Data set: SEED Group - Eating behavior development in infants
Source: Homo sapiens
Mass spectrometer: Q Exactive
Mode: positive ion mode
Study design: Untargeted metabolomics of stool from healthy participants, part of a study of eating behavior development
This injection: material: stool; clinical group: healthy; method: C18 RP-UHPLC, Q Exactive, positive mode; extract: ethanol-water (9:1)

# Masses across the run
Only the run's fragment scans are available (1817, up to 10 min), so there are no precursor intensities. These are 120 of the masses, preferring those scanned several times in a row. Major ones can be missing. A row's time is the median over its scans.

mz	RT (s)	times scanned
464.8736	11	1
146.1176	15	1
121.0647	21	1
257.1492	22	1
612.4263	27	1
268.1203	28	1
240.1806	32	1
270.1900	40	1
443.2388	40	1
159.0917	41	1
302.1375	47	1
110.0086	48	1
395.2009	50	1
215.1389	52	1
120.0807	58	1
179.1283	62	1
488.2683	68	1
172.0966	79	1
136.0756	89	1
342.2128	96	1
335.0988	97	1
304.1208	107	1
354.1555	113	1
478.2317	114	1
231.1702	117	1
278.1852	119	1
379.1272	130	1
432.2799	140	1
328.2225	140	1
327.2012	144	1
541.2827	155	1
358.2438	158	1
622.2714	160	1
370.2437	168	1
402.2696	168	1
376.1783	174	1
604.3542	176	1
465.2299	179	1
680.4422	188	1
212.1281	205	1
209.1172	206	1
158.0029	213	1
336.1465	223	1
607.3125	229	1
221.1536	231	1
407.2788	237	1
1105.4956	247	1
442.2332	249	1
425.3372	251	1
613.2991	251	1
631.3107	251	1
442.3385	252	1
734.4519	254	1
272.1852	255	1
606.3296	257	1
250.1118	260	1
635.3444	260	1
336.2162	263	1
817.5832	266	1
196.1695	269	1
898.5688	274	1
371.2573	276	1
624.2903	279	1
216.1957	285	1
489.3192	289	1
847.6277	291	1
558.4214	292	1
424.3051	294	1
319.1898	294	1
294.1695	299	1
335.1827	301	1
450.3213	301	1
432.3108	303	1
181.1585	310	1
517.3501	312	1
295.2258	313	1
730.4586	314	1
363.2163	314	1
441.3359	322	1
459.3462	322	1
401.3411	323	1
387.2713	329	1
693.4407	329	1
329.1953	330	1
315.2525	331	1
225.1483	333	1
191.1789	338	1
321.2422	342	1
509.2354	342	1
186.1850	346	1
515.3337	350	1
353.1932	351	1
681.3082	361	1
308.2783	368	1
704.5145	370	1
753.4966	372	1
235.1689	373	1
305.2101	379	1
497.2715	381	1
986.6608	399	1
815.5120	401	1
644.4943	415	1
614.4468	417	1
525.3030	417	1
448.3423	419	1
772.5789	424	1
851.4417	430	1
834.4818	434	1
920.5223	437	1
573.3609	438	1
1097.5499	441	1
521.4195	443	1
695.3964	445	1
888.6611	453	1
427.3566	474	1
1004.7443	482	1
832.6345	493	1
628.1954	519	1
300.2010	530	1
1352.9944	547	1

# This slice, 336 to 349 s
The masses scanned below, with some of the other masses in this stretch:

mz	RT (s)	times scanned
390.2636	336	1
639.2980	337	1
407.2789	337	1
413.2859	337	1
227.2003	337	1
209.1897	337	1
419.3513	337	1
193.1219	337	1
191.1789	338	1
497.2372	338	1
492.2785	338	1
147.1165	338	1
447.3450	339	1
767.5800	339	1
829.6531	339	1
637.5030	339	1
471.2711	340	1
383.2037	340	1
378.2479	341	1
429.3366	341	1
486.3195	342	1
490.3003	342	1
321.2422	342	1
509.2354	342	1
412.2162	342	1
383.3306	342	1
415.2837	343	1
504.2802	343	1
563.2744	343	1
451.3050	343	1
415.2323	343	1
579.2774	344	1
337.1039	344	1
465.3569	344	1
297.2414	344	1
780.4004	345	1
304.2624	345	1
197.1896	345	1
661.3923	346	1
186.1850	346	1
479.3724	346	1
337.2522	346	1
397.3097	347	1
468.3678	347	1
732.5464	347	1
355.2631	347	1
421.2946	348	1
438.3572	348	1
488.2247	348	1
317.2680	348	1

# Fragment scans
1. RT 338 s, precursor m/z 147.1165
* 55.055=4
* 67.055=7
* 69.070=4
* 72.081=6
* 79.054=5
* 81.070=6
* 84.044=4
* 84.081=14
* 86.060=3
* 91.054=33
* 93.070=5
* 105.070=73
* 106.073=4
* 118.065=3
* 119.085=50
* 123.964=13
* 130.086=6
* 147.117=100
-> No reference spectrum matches. Formula: undetermined. Precursor loses C2H4 to 119.085, C3H6 to 105.070, C4H8 to 91.054. Small ions: 119.085 C9H11+, 105.070 C8H9+, 93.070 C7H9+, 91.054 C7H7+, 81.070 C6H9+, 79.054 C6H7+, 69.070 C5H9+, 67.055 C5H7+, 55.055 C4H7+.

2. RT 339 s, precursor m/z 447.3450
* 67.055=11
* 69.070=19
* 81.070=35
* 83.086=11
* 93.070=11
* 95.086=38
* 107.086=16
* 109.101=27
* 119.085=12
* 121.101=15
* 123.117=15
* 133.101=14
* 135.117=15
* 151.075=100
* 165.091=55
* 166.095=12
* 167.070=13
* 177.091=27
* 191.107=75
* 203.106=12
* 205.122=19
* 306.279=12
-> Tentative composition C28H47O4+. Likely class: Prenol lipids. A better scan would help confirm this.
Peak assignments: 67.055 C5H7+ | 69.070 C5H9+ | 81.070 C6H9+ | 83.086 C6H11+ | 93.070 C7H9+ | 95.086 C7H11+ | 107.086 C8H11+ | 109.101 C8H13+ | 119.085 C9H11+ | 123.117 C9H15+ | 133.101 C10H13+ | 135.117 C10H15+ | 151.075 C9H11O2+ | 165.091 C10H13O2+ | 167.070 C9H11O3+ | 177.091 C11H13O2+ | 191.107 C12H15O2+ | 203.106 C13H15O2+ | 205.122 C13H17O2+
Candidates for C28H46O4 [M+H]+, with the chance of each: 0.46 13'-Carboxy-gamma-tocopherol, Cc1c(O)cc2c(c1C)OC(C)(CCCC(C)CCCC(C)CCCC(C)C(=O)O)CC2 | 0.06 CC1=C(C)C(=O)C(CCC(C)CCCC(C)CCCC(C)CCCC(C)C(=O)O)=CC1=O | 0.03 COc1cc(C)c2c(c1)CCC(C)(CCCC(C)CCCC(C)CCCC(C)C(=O)O)O2 | 0.45 none of these

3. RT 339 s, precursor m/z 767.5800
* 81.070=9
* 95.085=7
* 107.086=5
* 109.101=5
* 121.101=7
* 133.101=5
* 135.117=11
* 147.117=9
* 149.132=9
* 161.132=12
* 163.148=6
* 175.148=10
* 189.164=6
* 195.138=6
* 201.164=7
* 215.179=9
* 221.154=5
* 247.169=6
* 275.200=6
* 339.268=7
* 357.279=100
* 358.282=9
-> [M+H]+ of C48H78O7; a weak lead is CC(CCC(=O)OC1CCC2(C)C(CCC3C2CC(O)C2(C)C(C(C)CCC(=O)O)CCC32)C1)C1CCC2C3CCC4CC(O)CCC4(C)C3CC(O)C12C or something close to it. Likely class: Steroids and steroid derivatives.
Peak assignments: 81.070 C6H9+ | 95.085 C7H11+ | 107.086 C8H11+ | 109.101 C8H13+ | 133.101 C10H13+ | 135.117 C10H15+ | 147.117 C11H15+ | 149.132 C11H17+ | 161.132 C12H17+ | 163.148 C12H19+ | 175.148 C13H19+ | 189.164 C14H21+ | 195.138 C12H19O2+ | 201.164 C15H21+ | 215.179 C16H23+ | 221.154 C14H21O2+ | 247.169 C16H23O2+ | 275.200 C18H27O2+ | 339.268 C24H35O+ | 357.279 C24H37O2+

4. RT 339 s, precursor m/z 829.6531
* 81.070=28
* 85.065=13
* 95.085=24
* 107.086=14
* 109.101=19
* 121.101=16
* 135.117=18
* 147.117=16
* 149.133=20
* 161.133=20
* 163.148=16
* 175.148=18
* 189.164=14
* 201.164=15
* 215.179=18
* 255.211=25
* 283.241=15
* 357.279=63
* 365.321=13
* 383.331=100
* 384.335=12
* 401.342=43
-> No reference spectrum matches. Formula: undetermined. Small ions: 163.148 C12H19+, 161.133 C12H17+, 149.133 C11H17+, 147.117 C11H15+, 135.117 C10H15+, 109.101 C8H13+, 107.086 C8H11+, 95.085 C7H11+, 85.065 C5H9O+, 81.070 C6H9+.

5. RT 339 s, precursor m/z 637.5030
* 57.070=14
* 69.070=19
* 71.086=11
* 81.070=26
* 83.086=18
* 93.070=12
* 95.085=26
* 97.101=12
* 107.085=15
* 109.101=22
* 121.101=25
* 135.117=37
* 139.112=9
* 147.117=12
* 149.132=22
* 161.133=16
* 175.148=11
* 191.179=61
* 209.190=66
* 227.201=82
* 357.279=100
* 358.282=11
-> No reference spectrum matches. Formula: undetermined. Small ions: 161.133 C12H17+, 149.132 C11H17+, 147.117 C11H15+, 139.112 C9H15O+, 135.117 C10H15+, 109.101 C8H13+, 107.085 C8H11+, 97.101 C7H13+, 95.085 C7H11+, 93.070 C7H9+, 83.086 C6H11+, 81.070 C6H9+, 71.086 C5H11+, 69.070 C5H9+, 57.070 C4H9+.

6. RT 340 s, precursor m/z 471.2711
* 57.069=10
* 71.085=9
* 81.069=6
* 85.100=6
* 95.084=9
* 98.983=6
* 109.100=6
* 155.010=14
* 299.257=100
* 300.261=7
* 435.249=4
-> Probably LPG 15:0, C21H43O9P, as [M+H]+. A better scan would help confirm this.
Peak assignments: 57.069 C4H9+ | 71.085 C5H11+ | 155.010 C3H8O5P+ | 299.257 C18H35O3+ | 435.249 C21H40O7P+ (loss of 2 H2O)

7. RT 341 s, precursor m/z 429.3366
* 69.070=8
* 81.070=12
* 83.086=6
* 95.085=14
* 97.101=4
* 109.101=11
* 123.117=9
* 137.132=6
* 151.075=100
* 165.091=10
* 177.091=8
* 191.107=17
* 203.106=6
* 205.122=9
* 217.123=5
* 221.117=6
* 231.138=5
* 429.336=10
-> C28H45O3+; most likely C28H44O3 as [M+H]+. No structure assigned. Likely class: Prenol lipids.
Peak assignments: 69.070 C5H9+ | 81.070 C6H9+ | 83.086 C6H11+ | 95.085 C7H11+ | 97.101 C7H13+ | 109.101 C8H13+ | 123.117 C9H15+ | 137.132 C10H17+ | 151.075 C9H11O2+ | 165.091 C10H13O2+ | 177.091 C11H13O2+ | 191.107 C12H15O2+ | 203.106 C13H15O2+ | 205.122 C13H17O2+ | 217.123 C14H17O2+ | 221.117 C13H17O3+ | 231.138 C15H19O2+ | 429.336 C28H45O3+ precursor
Candidates for C28H44O3 [M+H]+, with the chance of each: 0.06 CC(C)=CCCC(C)=CCCC(C)=CCCC(C)(O)CCc1cc(O)c(C)c(C)c1O | 0.04 CC(C)=CCCC(C)=CCCC(C)=CCCC(C)(O)CCc1c(C)c(O)cc(C)c1O | 0.90 none of these

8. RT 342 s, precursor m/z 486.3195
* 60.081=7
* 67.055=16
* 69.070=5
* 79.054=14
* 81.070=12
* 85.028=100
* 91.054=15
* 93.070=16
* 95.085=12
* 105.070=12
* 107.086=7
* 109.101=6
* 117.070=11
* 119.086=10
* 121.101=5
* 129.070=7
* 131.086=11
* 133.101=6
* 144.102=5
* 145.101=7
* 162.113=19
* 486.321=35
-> A weak lead: CAR 22:7;O, C29H43NO5, [M+H]+.
Peak assignments: 60.081 C3H10N+ | 67.055 C5H7+ | 69.070 C5H9+ | 79.054 C6H7+ | 81.070 C6H9+ | 85.028 C4H5O2+ | 91.054 C7H7+ | 93.070 C7H9+ | 95.085 C7H11+ | 105.070 C8H9+ | 107.086 C8H11+ | 109.101 C8H13+ | 117.070 C9H9+ | 119.086 C9H11+ | 129.070 C10H9+ | 131.086 C10H11+ | 133.101 C10H13+ | 144.102 C7H14NO2+ | 145.101 C11H13+ | 162.113 C7H16NO3+ | 486.321 C29H44NO5+ precursor

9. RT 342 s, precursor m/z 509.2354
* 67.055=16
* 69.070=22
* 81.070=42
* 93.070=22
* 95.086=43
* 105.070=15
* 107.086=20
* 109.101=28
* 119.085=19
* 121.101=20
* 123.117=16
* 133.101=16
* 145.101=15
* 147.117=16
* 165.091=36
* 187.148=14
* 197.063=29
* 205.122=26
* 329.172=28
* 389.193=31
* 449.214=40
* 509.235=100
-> C24H38NaO10+; most likely C24H38O10 as [M+Na]+. No structure assigned.
Peak assignments: 67.055 C5H7+ | 69.070 C5H9+ | 81.070 C6H9+ | 93.070 C7H9+ | 95.086 C7H11+ | 105.070 C8H9+ | 107.086 C8H11+ | 109.101 C8H13+ | 119.085 C9H11+ | 123.117 C9H15+ | 133.101 C10H13+ | 145.101 C11H13+ | 147.117 C11H15+ | 165.091 C10H13O2+ | 187.148 C14H19+ | 205.122 C13H17O2+ | 329.172 C18H26NaO4+ | 389.193 C20H30NaO6+ | 449.214 C22H34NaO8+ (loss of C2H4O2) | 509.235 C24H38NaO10+ precursor

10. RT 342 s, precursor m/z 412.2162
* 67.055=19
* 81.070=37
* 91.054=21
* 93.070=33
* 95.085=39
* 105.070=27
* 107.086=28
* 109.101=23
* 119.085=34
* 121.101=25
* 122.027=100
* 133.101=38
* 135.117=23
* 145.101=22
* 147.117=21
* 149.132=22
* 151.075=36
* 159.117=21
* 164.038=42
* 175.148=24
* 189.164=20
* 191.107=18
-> C21H34NO5S+; most likely C21H33NO5S as [M+H]+. No structure assigned. Likely class: Carboxylic acids and derivatives. A better scan would help confirm this.
Peak assignments: 67.055 C5H7+ | 81.070 C6H9+ | 91.054 C7H7+ | 93.070 C7H9+ | 95.085 C7H11+ | 105.070 C8H9+ | 107.086 C8H11+ | 109.101 C8H13+ | 119.085 C9H11+ | 122.027 C3H8NO2S+ | 133.101 C10H13+ | 135.117 C10H15+ | 145.101 C11H13+ | 147.117 C11H15+ | 149.132 C11H17+ | 151.075 C9H11O2+ | 159.117 C12H15+ | 164.038 C5H10NO3S+ | 175.148 C13H19+ | 189.164 C14H21+ | 191.107 C12H15O2+
Candidates for C21H33NO5S [M+H]+, with the chance of each: 0.12 CCCCCCCC=CC=CC=CC(CC(=O)O)SCC(NC(C)=O)C(=O)O (in silico) | 0.88 none of these

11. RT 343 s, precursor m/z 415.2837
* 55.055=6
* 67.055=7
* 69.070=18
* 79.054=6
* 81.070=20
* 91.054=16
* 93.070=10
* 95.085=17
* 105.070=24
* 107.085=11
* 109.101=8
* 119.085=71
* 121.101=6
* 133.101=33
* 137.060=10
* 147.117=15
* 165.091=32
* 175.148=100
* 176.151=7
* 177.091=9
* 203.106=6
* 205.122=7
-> C24H40NaO4+; most likely C24H40O4 as [M+Na]+. No structure assigned.
Peak assignments: 55.055 C4H7+ | 67.055 C5H7+ | 69.070 C5H9+ | 79.054 C6H7+ | 81.070 C6H9+ | 91.054 C7H7+ | 93.070 C7H9+ | 95.085 C7H11+ | 105.070 C8H9+ | 107.085 C8H11+ | 109.101 C8H13+ | 119.085 C9H11+ | 133.101 C10H13+ | 137.060 C8H9O2+ | 147.117 C11H15+ | 165.091 C10H13O2+ | 175.148 C13H19+ | 177.091 C11H13O2+ | 203.106 C13H15O2+ | 205.122 C13H17O2+

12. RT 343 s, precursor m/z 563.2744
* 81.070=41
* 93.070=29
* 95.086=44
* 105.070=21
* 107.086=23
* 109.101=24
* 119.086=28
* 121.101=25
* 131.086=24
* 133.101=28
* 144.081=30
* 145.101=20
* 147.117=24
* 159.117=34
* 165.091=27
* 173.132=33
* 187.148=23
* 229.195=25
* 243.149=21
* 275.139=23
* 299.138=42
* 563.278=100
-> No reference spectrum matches. Ranked ion formulas (unconfirmed): C32H39N2O7+, score 0.23. Small ions: 173.132 C13H17+, 159.117 C12H15+, 147.117 C11H15+, 145.101 C11H13+, 144.081 C10H10N+, 133.101 C10H13+, 131.086 C10H11+, 119.086 C9H11+, 109.101 C8H13+, 107.086 C8H11+, 105.070 C8H9+, 95.086 C7H11+, 93.070 C7H9+, 81.070 C6H9+.

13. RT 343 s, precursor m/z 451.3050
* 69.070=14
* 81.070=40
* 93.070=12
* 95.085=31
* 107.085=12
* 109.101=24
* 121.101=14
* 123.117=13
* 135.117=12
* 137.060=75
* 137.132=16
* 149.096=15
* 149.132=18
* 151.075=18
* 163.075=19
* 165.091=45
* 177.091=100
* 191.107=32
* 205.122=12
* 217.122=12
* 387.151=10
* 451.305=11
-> Tentative composition C26H43O6+.
Peak assignments: 69.070 C5H9+ | 81.070 C6H9+ | 93.070 C7H9+ | 95.085 C7H11+ | 107.085 C8H11+ | 109.101 C8H13+ | 123.117 C9H15+ | 135.117 C10H15+ | 137.060 C8H9O2+ | 137.132 C10H17+ | 149.096 C10H13O+ | 149.132 C11H17+ | 151.075 C9H11O2+ | 163.075 C10H11O2+ | 165.091 C10H13O2+ | 177.091 C11H13O2+ | 191.107 C12H15O2+ | 205.122 C13H17O2+ | 217.122 C14H17O2+ | 451.305 C26H43O6+ precursor

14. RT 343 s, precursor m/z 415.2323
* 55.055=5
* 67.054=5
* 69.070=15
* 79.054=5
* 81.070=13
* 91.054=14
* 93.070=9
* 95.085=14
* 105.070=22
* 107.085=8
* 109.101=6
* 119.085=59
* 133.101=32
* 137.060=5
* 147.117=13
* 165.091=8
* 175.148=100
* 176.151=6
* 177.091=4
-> C21H35O8+; most likely C21H34O8 as [M+H]+. No structure assigned.
Peak assignments: 55.055 C4H7+ | 67.054 C5H7+ | 69.070 C5H9+ | 79.054 C6H7+ | 81.070 C6H9+ | 91.054 C7H7+ | 93.070 C7H9+ | 95.085 C7H11+ | 105.070 C8H9+ | 107.085 C8H11+ | 109.101 C8H13+ | 119.085 C9H11+ | 133.101 C10H13+ | 137.060 C8H9O2+ | 147.117 C11H15+ | 165.091 C10H13O2+ | 175.148 C13H19+ | 177.091 C11H13O2+
Candidates for C21H34O8 [M+H]+, with the chance of each: 0.11 CC(=O)OC(C)C=CC1=C(C)CC(OC2OC(CO)C(O)C(O)C2O)CC1(C)C (in silico) | 0.89 none of these

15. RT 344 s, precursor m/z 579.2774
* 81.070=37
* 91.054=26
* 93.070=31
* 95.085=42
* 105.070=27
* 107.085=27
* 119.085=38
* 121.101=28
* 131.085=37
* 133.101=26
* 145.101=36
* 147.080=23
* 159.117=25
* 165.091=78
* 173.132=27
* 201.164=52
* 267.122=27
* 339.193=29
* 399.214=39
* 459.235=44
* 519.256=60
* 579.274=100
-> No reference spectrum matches. Ranked ion formulas (unconfirmed): C28H44NaO11+, score 0.24. Precursor loses C2H4O2 to 519.256, C6H12O6 to 399.214. Small ions: 173.132 C13H17+, 159.117 C12H15+, 145.101 C11H13+, 133.101 C10H13+, 131.085 C10H11+, 119.085 C9H11+, 107.085 C8H11+, 105.070 C8H9+, 95.085 C7H11+, 93.070 C7H9+, 91.054 C7H7+, 81.070 C6H9+.

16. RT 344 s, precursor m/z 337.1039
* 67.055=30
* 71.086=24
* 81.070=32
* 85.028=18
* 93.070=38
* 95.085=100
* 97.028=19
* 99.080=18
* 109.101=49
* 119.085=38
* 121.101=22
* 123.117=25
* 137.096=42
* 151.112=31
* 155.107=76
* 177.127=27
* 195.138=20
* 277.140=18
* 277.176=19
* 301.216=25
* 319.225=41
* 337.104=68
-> Likely Diethylene glycol dibenzoate, O=C(OCCOCCOC(=O)c1ccccc1)c1ccccc1 (C18H18O5, [M+Na]+). This ion alone may not settle the call.
Peak assignments: 67.055 C5H7+ | 71.086 C5H11+ | 81.070 C6H9+ | 85.028 C4H5O2+ | 93.070 C7H9+ | 95.085 C7H11+ | 97.028 C5H5O2+ | 99.080 C6H11O+ | 109.101 C8H13+ | 119.085 C9H11+ | 137.096 C9H13O+ | 151.112 C10H15O+ | 337.104 C18H18NaO5+ precursor

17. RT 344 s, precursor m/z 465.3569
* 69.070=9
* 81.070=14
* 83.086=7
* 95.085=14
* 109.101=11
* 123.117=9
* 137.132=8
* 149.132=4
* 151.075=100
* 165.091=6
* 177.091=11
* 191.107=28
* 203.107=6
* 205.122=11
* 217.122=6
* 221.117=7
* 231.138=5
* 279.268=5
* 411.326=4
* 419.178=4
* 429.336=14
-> C28H49O5+; most likely C28H48O5 as [M+H]+. No structure assigned. Likely class: Prenol lipids.
Peak assignments: 69.070 C5H9+ | 81.070 C6H9+ | 83.086 C6H11+ | 95.085 C7H11+ | 109.101 C8H13+ | 123.117 C9H15+ | 137.132 C10H17+ | 149.132 C11H17+ | 151.075 C9H11O2+ | 165.091 C10H13O2+ | 177.091 C11H13O2+ | 191.107 C12H15O2+ | 203.107 C13H15O2+ | 205.122 C13H17O2+ | 217.122 C14H17O2+ | 221.117 C13H17O3+ | 231.138 C15H19O2+ | 279.268 C19H35O+ | 411.326 C28H43O2+ (loss of 3 H2O) | 429.336 C28H45O3+ (loss of 2 H2O)
Candidates for C28H48O5 [M+H]+, with the chance of each: 0.13 Cc1c(O)cc2c(c1C)OC(C)(CCCC(C)CCCC(C)(O)CCC(O)C(C)(C)O)CC2 (in silico) | 0.87 none of these

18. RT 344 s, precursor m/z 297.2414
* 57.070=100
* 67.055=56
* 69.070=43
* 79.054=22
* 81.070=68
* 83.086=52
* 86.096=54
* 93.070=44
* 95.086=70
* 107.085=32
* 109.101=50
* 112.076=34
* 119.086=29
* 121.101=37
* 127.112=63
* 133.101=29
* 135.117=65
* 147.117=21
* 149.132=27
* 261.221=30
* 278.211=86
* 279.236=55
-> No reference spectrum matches. Formula: undetermined. Precursor loses 2 H2O to 261.221. Small ions: 149.132 C11H17+, 135.117 C10H15+, 127.112 C8H15O+, 109.101 C8H13+, 107.085 C8H11+, 95.086 C7H11+, 93.070 C7H9+, 86.096 C5H12N+, 83.086 C6H11+, 81.070 C6H9+, 79.054 C6H7+, 69.070 C5H9+, 67.055 C5H7+, 57.070 C4H9+.

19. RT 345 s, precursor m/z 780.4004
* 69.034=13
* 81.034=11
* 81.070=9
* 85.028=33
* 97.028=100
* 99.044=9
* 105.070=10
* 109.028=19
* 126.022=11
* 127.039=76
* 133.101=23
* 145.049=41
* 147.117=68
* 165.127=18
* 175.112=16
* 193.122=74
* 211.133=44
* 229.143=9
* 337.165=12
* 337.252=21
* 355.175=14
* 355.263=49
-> C36H62NO17+; most likely C36H58O17 as [M+NH4]+. No structure assigned.
Peak assignments: 69.034 C4H5O+ | 81.034 C5H5O+ | 81.070 C6H9+ | 85.028 C4H5O2+ | 97.028 C5H5O2+ | 99.044 C5H7O2+ | 105.070 C8H9+ | 109.028 C6H5O2+ | 127.039 C6H7O3+ | 133.101 C10H13+ | 145.049 C6H9O4+ | 147.117 C11H15+ | 165.127 C11H17O+ | 175.112 C12H15O+ | 193.122 C12H17O2+ | 211.133 C12H19O3+ | 229.143 C12H21O4+ | 337.165 C18H25O6+ | 337.252 C24H33O+ | 355.175 C18H27O7+ | 355.263 C24H35O2+

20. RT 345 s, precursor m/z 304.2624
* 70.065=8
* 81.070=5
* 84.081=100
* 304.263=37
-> Ion formula C20H34NO+; adduct and structure open.
Peak assignments: 70.065 C4H8N+ | 81.070 C6H9+ | 84.081 C5H10N+ | 304.263 C20H34NO+ precursor

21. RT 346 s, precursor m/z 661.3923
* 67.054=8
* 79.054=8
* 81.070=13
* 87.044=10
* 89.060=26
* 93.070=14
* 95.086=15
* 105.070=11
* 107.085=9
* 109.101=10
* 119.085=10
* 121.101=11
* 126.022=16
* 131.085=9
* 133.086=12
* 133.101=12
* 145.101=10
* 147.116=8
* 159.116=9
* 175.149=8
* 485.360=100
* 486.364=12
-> C35H58NaO10+; most likely C35H58O10 as [M+Na]+. No structure assigned.
Peak assignments: 67.054 C5H7+ | 79.054 C6H7+ | 81.070 C6H9+ | 87.044 C4H7O2+ | 93.070 C7H9+ | 95.086 C7H11+ | 105.070 C8H9+ | 107.085 C8H11+ | 109.101 C8H13+ | 119.085 C9H11+ | 131.085 C10H11+ | 133.101 C10H13+ | 145.101 C11H13+ | 147.116 C11H15+ | 159.116 C12H15+ | 175.149 C13H19+ | 485.360 C29H50NaO4+

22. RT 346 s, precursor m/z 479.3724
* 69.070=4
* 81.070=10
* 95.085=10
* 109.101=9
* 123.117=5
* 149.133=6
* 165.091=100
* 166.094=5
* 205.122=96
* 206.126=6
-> [M+H]+ of C29H50O5; a weak lead is Cc1c(C)c2c(c(C)c1O)CCC(C)(CCCC(C)CCCC(C)(O)CCC(O)C(C)(C)O)O2 or something close to it. Likely class: Prenol lipids.
Peak assignments: 69.070 C5H9+ | 81.070 C6H9+ | 95.085 C7H11+ | 109.101 C8H13+ | 123.117 C9H15+ | 149.133 C11H17+ | 165.091 C10H13O2+ | 205.122 C13H17O2+
Candidates for C29H50O5 [M+H]+, with the chance of each: 0.06 Cc1c(C)c2c(c(C)c1O)CCC(C)(CCCC(C)CCCC(C)(O)CCC(O)C(C)(C)O)O2 | 0.06 CCC(O)C(O)CCC(C)(O)CCCC(C)CCCC1(C)CCc2c(C)c(O)c(C)c(C)c2O1 | 0.04 Cc1c(C)c2c(c(C)c1O)CCC(C)(CCCC(CO)CCCC(CO)CCCC(C)CO)O2 | 0.84 none of these

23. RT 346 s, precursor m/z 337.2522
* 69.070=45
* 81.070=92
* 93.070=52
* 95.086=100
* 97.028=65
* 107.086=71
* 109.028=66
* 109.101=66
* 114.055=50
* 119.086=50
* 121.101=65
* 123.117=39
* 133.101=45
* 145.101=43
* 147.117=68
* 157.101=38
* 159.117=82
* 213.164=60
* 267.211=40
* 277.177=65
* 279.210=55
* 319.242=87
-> Tentative composition C24H33O+.
Peak assignments: 69.070 C5H9+ | 81.070 C6H9+ | 93.070 C7H9+ | 95.086 C7H11+ | 107.086 C8H11+ | 109.101 C8H13+ | 119.086 C9H11+ | 123.117 C9H15+ | 133.101 C10H13+ | 145.101 C11H13+ | 147.117 C11H15+ | 157.101 C12H13+ | 159.117 C12H15+ | 213.164 C16H21+ | 267.211 C20H27+ (loss of C4H6O) | 279.210 C21H27+ (loss of C3H6O) | 319.242 C24H31+ (loss of H2O)

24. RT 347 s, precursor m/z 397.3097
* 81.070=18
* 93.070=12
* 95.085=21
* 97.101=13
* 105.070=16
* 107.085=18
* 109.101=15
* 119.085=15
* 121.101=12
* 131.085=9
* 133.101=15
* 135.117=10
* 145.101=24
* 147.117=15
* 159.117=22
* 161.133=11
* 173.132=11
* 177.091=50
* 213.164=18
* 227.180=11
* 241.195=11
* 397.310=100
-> Ion formula C27H41O2+; adduct and structure open. Likely class: Steroids and steroid derivatives.
Peak assignments: 81.070 C6H9+ | 93.070 C7H9+ | 95.085 C7H11+ | 97.101 C7H13+ | 105.070 C8H9+ | 107.085 C8H11+ | 109.101 C8H13+ | 119.085 C9H11+ | 131.085 C10H11+ | 133.101 C10H13+ | 135.117 C10H15+ | 145.101 C11H13+ | 147.117 C11H15+ | 159.117 C12H15+ | 161.133 C12H17+ | 173.132 C13H17+ | 177.091 C11H13O2+ | 213.164 C16H21+ | 227.180 C17H23+ | 241.195 C18H25+ | 397.310 C27H41O2+ precursor

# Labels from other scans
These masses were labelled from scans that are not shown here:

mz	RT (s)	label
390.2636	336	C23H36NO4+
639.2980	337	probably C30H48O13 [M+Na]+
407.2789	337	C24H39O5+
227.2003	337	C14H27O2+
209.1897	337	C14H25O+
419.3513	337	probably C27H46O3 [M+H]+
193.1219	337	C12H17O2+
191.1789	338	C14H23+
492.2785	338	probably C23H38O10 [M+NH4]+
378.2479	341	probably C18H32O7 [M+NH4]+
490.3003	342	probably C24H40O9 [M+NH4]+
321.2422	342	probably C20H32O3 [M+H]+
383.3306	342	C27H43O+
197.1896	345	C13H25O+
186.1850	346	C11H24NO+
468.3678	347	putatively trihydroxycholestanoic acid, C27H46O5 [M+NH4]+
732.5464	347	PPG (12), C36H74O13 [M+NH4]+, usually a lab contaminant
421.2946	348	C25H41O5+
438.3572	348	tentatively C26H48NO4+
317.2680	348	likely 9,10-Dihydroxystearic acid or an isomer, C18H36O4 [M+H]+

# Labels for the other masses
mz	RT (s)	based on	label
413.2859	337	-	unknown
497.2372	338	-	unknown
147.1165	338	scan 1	unknown
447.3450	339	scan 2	tentatively C28H47O4+
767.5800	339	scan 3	tentatively CC(CCC(=O)OC1CCC2(C)C(CCC3C2CC(O)C2(C)C(C(C)CCC(=O)O)CCC32)C1)C1CCC2C3CCC4CC(O)CCC4(C)C3CC(O)C12C or an isomer, C48H78O7 [M+H]+
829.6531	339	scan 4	unknown
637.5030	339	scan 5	unknown
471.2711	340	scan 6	likely LPG 15:0, C21H43O9P [M+H]+
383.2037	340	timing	probably [M+Na]+ of the molecule that gives 378.2479 (C18H32O7)
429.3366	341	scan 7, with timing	probably [M+H-2H2O]+ of the molecule that gives 465.3569 (C28H48O5)
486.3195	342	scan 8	tentatively CAR 22:7;O, C29H43NO5 [M+H]+
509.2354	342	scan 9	probably C24H38O10 [M+Na]+
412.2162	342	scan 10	probably C21H33NO5S [M+H]+
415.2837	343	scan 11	probably C24H40O4 [M+Na]+
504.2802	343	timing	probably [M+NH4]+ of the molecule that gives 509.2354 (C24H38O10)
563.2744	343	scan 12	unknown
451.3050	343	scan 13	tentatively C26H43O6+
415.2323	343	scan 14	probably C21H34O8 [M+H]+
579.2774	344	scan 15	unknown
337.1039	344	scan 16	likely Diethylene glycol dibenzoate, C18H18O5 [M+Na]+, usually a lab contaminant
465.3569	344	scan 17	probably C28H48O5 [M+H]+
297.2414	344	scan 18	unknown
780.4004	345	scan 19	probably C36H58O17 [M+NH4]+
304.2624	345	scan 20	C20H34NO+
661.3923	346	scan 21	probably C35H58O10 [M+Na]+
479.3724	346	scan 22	tentatively Cc1c(C)c2c(c(C)c1O)CCC(C)(CCCC(C)CCCC(C)(O)CCC(O)C(C)(C)O)O2 or an isomer, C29H50O5 [M+H]+
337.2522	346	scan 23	tentatively C24H33O+
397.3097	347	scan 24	C27H41O2+
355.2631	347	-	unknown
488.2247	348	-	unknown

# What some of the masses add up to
- At 341 s, 2 masses probably come from one molecule, C18H32O7: 378.2479 [M+NH4]+ and 383.2037 [M+Na]+.
- At 342 s, 2 masses probably come from one molecule, C24H38O10: 509.2354 [M+Na]+ and 504.2802 [M+NH4]+.
- At 344 s, 2 masses probably come from one molecule, C28H48O5: 465.3569 [M+H]+ and 429.3366 [M+H-2H2O]+.